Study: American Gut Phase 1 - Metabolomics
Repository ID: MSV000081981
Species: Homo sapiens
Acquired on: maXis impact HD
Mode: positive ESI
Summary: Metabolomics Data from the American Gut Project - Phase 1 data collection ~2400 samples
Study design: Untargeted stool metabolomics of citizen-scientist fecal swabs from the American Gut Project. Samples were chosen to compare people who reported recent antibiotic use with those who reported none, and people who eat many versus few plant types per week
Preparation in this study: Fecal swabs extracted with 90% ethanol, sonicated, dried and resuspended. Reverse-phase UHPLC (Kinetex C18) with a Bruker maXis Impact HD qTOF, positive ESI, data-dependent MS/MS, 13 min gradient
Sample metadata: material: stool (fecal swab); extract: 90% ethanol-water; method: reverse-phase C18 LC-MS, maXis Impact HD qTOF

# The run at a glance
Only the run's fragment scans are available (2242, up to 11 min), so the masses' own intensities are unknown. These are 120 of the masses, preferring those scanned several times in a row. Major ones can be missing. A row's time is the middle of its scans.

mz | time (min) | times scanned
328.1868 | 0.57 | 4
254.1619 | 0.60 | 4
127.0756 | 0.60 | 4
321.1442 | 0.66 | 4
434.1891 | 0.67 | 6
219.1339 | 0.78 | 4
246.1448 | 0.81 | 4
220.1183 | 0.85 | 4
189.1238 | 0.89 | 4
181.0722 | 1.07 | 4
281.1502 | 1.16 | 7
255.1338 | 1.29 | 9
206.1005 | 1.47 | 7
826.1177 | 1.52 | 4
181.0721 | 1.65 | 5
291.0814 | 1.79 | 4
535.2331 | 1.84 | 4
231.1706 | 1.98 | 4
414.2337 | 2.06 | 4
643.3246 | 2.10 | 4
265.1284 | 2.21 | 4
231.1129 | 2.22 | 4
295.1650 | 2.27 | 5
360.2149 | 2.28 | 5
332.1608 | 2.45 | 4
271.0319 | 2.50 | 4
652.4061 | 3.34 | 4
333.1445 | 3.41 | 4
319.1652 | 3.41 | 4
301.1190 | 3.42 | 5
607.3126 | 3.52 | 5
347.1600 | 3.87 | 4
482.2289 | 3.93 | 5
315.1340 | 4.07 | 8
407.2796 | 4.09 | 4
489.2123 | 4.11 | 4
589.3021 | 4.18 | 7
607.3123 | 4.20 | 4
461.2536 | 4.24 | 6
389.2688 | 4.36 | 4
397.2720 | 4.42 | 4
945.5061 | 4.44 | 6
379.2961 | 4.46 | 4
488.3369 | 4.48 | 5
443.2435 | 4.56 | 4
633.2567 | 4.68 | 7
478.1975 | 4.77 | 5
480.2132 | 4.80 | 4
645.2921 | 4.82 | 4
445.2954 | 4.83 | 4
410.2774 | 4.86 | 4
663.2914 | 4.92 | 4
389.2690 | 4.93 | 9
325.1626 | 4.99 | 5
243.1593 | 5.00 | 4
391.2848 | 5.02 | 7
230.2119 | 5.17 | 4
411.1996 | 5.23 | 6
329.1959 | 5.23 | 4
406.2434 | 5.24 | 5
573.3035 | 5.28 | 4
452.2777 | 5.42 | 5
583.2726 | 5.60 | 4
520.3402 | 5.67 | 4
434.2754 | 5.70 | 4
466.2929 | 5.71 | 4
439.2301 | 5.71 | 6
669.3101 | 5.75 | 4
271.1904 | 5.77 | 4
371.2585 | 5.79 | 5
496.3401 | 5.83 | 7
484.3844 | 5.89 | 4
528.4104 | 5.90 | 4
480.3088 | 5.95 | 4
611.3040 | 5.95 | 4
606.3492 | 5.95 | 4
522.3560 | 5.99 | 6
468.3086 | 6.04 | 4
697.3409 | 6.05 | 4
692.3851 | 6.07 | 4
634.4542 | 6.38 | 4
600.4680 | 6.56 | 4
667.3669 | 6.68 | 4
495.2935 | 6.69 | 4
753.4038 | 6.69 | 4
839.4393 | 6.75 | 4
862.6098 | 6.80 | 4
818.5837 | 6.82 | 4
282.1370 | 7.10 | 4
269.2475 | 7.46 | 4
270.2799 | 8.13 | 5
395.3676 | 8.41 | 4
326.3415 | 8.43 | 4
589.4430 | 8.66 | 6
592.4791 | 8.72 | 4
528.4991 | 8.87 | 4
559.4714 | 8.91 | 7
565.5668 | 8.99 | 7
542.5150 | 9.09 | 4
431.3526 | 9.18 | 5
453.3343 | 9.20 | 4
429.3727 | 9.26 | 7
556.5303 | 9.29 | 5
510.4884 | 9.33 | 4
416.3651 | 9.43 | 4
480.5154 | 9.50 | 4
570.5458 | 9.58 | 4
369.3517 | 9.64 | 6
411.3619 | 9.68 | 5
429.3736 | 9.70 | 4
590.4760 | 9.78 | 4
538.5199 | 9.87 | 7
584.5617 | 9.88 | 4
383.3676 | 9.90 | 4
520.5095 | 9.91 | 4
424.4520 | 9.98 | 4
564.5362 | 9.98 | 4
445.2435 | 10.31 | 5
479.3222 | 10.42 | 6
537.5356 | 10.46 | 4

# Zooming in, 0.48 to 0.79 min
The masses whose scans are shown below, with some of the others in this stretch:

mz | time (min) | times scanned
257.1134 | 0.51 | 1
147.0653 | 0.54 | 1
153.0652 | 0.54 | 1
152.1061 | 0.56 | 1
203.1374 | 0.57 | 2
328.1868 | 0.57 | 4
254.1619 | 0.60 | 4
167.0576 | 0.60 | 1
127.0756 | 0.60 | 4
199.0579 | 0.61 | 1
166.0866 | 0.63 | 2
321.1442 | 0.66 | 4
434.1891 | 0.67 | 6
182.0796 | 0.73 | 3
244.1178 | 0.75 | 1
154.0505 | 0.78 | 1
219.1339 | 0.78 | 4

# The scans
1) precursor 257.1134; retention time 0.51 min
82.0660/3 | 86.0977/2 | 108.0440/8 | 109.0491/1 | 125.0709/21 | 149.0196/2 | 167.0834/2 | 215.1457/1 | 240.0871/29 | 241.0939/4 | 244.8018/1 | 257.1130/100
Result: Best ion formula, uncertain: C11H17N2O5+. Estimated probability 0.65.
Structure candidates for C11H16N2O5 [M+H]+, most likely first: 0.47 1-(beta-Ribofuranosyl)-1,4-dihydronicotinamide, NC(=O)C1=CN(C2OC(CO)C(O)C2O)C=CC1 | 0.53 other
Assigned peaks: 257.1130 precursor | 240.0871 C11H14NO5+ (NH3 lost) | 149.0196 C3H5N2O5+ | 125.0709 C6H9N2O+ | 108.0440 C6H6NO+ | 82.0660 C5H8N+

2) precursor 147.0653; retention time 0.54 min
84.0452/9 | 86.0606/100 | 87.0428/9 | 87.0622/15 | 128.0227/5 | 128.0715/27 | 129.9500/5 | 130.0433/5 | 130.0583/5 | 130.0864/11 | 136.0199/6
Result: C6H11O4+; most likely C6H10O4 as [M+H]+. No structure assigned. Much of the strong signal is not assigned to this ion.

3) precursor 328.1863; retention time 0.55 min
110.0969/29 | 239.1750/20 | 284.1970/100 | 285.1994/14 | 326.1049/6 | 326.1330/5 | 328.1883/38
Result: C15H26N3O5+; most likely C15H25N3O5 as [M+H]+. No structure assigned. Estimated probability 0.70.
Assigned peaks: 328.1883 precursor | 284.1970 C14H26N3O3+ (CO2 lost) | 239.1750 C13H23N2O2+ (C2H3NO3 lost) | 110.0969 C7H12N+

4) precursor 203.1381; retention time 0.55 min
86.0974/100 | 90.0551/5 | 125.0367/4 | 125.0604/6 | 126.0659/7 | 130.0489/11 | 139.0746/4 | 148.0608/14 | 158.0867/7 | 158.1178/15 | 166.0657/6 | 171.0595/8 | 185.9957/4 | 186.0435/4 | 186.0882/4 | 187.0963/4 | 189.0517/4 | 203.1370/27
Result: C9H19N2O3+; most likely C9H18N2O3 as [M+H]+. No structure assigned. This scan alone may not settle the call. Estimated probability 0.80.
Assigned peaks: 158.1178 C8H16NO2+ (CH3NO lost) | 125.0604 C7H9O2+ | 90.0551 C3H8NO2+ | 86.0974 C5H12N+

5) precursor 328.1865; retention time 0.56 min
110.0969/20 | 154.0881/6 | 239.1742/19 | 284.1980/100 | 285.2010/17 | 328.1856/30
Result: Best ion formula, uncertain: C15H26N3O5+. This scan alone may not settle the call. Estimated probability 0.78.
Assigned peaks: 328.1856 precursor | 284.1980 C14H26N3O3+ (CO2 lost) | 110.0969 C7H12N+

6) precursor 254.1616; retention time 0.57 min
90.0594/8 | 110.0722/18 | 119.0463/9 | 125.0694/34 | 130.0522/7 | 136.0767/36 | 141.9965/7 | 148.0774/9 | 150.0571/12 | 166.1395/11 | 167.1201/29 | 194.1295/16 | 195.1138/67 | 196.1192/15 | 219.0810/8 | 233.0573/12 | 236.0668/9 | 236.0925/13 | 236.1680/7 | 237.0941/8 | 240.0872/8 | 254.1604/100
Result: Best ion formula, uncertain: C11H20N5O2+. This scan alone may not settle the call.

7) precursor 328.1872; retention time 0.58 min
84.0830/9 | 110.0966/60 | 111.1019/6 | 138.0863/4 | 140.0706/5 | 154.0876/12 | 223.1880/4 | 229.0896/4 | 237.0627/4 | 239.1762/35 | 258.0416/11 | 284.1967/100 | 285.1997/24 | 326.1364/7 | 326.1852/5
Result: Best ion formula, uncertain: C15H26N3O5+. This scan alone may not settle the call. Estimated probability 0.78.
Assigned peaks: 284.1967 C14H26N3O3+ (CO2 lost) | 239.1762 C13H23N2O2+ (C2H3NO3 lost) | 154.0876 C8H12NO2+ | 140.0706 C7H10NO2+ | 110.0966 C7H12N+

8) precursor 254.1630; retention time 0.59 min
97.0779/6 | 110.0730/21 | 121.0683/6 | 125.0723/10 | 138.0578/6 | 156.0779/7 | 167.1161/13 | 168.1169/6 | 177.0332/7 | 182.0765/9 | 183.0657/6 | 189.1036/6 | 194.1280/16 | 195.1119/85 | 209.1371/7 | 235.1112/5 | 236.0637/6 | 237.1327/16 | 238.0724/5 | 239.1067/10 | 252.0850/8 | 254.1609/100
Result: Formula: undetermined. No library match.

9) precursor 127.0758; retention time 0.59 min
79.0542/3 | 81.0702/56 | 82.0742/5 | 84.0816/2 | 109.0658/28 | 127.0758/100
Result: C7H11O2+; most likely C7H10O2 as [M+H]+. No structure assigned. Estimated probability 0.95.
Structure candidates for C7H10O2 [M+H]+, most likely first: 0.30 CC1CC(C)C(=O)C1=O | 0.11 1-Cyclohexene-1-carboxylic acid, O=C(O)C1=CCCCC1 | 0.05 3,4-Dimethyl-1,2-cyclopentanedione, CC1CC(=O)C(=O)C1C | 0.05 3-Methyl-1,2-cyclohexanedione, CC1CCCC(=O)C1=O | 0.03 3,3-dimethylcyclopentane-1,2-dione, CC1(C)CCC(=O)C1=O | 0.46 other
Assigned peaks: 127.0758 precursor | 109.0658 C7H9O+ (H2O lost) | 81.0702 C6H9+ (CH2O2 lost) | 79.0542 C6H7+ (CH4O2 lost)

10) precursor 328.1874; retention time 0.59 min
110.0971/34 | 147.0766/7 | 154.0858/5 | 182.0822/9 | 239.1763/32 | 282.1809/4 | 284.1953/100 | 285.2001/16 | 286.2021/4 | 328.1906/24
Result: Best ion formula, uncertain: C15H26N3O5+. This scan alone may not settle the call.

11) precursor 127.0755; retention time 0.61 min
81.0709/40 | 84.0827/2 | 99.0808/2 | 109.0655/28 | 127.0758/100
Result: C7H11O2+; most likely C7H10O2 as [M+H]+. No structure assigned. This scan alone may not settle the call. Estimated probability 0.92.
Structure candidates for C7H10O2 [M+H]+, most likely first: 0.19 1-Cyclohexene-1-carboxylic acid, O=C(O)C1=CCCCC1 | 0.03 5,5-dimethyl-3-methylenedihydrofuran-2-one, C=C1CC(C)(C)OC1=O | 0.78 other
Assigned peaks: 127.0758 precursor | 109.0655 C7H9O+ (H2O lost) | 99.0808 C6H11O+ (CO lost) | 81.0709 C6H9+ (CH2O2 lost)

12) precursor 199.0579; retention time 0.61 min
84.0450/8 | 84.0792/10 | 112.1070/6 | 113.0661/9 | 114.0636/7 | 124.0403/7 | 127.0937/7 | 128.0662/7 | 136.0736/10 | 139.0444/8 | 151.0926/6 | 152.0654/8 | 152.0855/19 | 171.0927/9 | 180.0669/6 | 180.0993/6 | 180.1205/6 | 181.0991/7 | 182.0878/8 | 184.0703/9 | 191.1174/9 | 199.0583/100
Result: Formula: undetermined. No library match.

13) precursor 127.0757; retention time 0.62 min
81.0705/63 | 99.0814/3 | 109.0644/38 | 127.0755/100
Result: The ion is C7H11O2+. Estimated probability 1.00.
Assigned peaks: 127.0755 precursor | 109.0644 C7H9O+ (H2O lost) | 99.0814 C6H11O+ (CO lost) | 81.0705 C6H9+ (CH2O2 lost)

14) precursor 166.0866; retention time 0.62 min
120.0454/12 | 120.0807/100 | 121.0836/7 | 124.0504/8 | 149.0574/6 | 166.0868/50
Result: Tentatively Phenylalanine, NC(Cc1ccccc1)C(=O)O (C9H11NO2, [M+H]+). This scan alone may not settle the call. Estimated probability 0.65.
Structure candidates for C9H11NO2 [M+H]+, most likely first: 0.65 Phenylalanine, NC(Cc1ccccc1)C(=O)O | 0.35 other
Assigned peaks: 166.0868 precursor | 120.0807 C8H10N+ (CH2O2 lost) | 120.0454 C7H6NO+ (C2H6O lost)

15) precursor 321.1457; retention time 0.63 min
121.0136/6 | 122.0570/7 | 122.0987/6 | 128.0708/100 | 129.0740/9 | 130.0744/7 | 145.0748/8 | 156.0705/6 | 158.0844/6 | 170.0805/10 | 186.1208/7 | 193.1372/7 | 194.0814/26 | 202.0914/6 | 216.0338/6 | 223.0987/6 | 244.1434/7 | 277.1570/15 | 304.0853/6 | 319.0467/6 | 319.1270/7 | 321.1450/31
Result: C16H21N2O5+; most likely C16H20N2O5 as [M+H]+. No structure assigned. This scan alone may not settle the call. Estimated probability 0.73.
Assigned peaks: 321.1450 precursor | 194.0814 C10H12NO3+ | 128.0708 C6H10NO2+ | 121.0136 C3H5O5+

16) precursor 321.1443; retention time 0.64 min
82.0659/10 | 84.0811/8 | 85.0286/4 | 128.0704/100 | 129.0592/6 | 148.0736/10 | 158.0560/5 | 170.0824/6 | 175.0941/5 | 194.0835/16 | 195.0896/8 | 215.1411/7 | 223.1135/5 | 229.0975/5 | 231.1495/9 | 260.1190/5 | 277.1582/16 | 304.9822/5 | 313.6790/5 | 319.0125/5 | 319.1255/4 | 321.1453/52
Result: C16H21N2O5+; most likely C16H20N2O5 as [M+H]+. No structure assigned. Estimated probability 0.79.
Assigned peaks: 321.1453 precursor | 231.1495 C14H19N2O+ (C2H2O4 lost) | 229.0975 C13H13N2O2+ (C3H8O3 lost) | 194.0835 C13H10N2+• | 170.0824 C8H12NO3+ | 128.0704 C6H10NO2+ | 85.0286 C4H5O2+ | 84.0811 C5H10N+ | 82.0659 C5H8N+

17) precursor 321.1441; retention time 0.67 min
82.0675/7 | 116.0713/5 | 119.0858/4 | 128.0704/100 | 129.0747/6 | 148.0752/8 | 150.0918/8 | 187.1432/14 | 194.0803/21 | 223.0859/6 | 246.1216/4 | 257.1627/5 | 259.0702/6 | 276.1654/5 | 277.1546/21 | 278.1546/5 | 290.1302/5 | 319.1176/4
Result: Best ion formula, uncertain: C16H21N2O5+. Estimated probability 0.64.
Assigned peaks: 277.1546 C15H21N2O3+ (CO2 lost) | 150.0918 C9H12NO+ | 148.0752 C9H10NO+ | 128.0704 C6H10NO2+ | 119.0858 C9H11+ | 116.0713 C5H10NO2+

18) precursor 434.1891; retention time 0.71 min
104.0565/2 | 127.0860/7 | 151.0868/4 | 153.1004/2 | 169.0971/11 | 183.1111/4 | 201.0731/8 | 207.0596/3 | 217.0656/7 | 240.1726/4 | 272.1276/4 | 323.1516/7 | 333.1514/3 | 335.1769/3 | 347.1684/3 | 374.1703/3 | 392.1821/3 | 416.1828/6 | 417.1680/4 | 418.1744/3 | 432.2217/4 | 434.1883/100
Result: By mass alone: 151.0868 C8H11N2O+. Formula: undetermined. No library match.

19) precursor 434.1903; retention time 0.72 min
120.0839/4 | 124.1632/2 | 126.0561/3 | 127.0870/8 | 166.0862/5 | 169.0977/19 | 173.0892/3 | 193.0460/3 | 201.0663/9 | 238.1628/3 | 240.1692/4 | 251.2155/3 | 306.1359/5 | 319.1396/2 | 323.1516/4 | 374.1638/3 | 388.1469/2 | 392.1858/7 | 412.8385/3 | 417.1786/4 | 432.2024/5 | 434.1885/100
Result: By mass alone: 169.0977 C8H13N2O2+, 127.0870 C6H11N2O+. Formula: undetermined. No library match.

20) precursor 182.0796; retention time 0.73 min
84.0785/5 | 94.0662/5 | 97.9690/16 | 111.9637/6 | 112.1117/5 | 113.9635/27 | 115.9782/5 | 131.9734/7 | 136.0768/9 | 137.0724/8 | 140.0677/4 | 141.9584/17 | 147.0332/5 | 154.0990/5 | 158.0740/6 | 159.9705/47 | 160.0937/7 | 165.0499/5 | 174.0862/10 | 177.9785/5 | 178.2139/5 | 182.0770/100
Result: Likely inorganic or metal-containing ion. This scan alone may not settle the call. Estimated probability 0.76.

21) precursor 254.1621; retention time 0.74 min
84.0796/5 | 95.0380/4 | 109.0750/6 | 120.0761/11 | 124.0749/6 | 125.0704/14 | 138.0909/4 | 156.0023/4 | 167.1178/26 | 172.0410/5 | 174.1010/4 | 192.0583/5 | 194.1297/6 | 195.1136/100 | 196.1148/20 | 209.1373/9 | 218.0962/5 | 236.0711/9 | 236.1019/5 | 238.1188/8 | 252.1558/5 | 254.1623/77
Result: Best ion formula, uncertain: C11H20N5O2+. This scan alone may not settle the call. Estimated probability 0.73.
Structure candidates for C11H19N5O2 [M+H]+, most likely first: 0.32 Verpacamide A, NC(N)=NCCCC1NC(=O)C2CCCN2C1=O | 0.68 other
Assigned peaks: 254.1623 precursor | 195.1136 C10H15N2O2+ (CH5N3 lost) | 194.1297 C10H16N3O+ (CH4N2O lost) | 167.1178 C9H15N2O+ (C2H5N3O lost) | 138.0909 C8H12NO+ | 125.0704 C6H9N2O+ | 120.0761 C3H10N3O2+

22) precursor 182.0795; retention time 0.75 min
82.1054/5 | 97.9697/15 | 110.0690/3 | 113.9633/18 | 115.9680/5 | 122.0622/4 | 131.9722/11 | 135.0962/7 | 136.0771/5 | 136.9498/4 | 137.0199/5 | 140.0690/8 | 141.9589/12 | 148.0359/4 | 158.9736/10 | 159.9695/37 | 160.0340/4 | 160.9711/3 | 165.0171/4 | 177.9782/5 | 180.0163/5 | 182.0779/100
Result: Likely inorganic or metal-containing ion. This scan alone may not settle the call. Estimated probability 0.75.

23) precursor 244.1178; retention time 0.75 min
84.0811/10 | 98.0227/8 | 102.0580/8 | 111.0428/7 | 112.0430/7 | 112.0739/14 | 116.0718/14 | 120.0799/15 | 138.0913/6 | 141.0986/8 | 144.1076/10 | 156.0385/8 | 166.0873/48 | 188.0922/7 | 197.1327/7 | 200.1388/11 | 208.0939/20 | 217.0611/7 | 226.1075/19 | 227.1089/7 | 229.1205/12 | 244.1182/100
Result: Best ion formula, uncertain: C11H18NO5+.

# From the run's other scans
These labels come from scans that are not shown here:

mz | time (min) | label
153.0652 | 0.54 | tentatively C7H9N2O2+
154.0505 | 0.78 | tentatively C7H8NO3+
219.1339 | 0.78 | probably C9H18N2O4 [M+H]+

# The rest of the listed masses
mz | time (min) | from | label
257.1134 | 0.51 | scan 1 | tentatively C11H17N2O5+
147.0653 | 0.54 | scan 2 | probably C6H10O4 [M+H]+ (the spectrum may be mixed)
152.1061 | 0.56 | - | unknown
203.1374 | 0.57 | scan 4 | probably C9H18N2O3 [M+H]+
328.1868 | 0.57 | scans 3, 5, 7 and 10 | probably C15H25N3O5 [M+H]+
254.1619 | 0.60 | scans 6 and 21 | tentatively C11H20N5O2+
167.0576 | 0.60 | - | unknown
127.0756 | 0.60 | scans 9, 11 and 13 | probably C7H10O2 [M+H]+
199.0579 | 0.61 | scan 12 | unknown
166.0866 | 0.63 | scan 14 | tentatively Phenylalanine, C9H11NO2 [M+H]+
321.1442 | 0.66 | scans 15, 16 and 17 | probably C16H20N2O5 [M+H]+
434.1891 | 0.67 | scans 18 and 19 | unknown
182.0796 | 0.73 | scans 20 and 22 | probably an inorganic or metal-containing ion
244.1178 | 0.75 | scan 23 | tentatively C11H18NO5+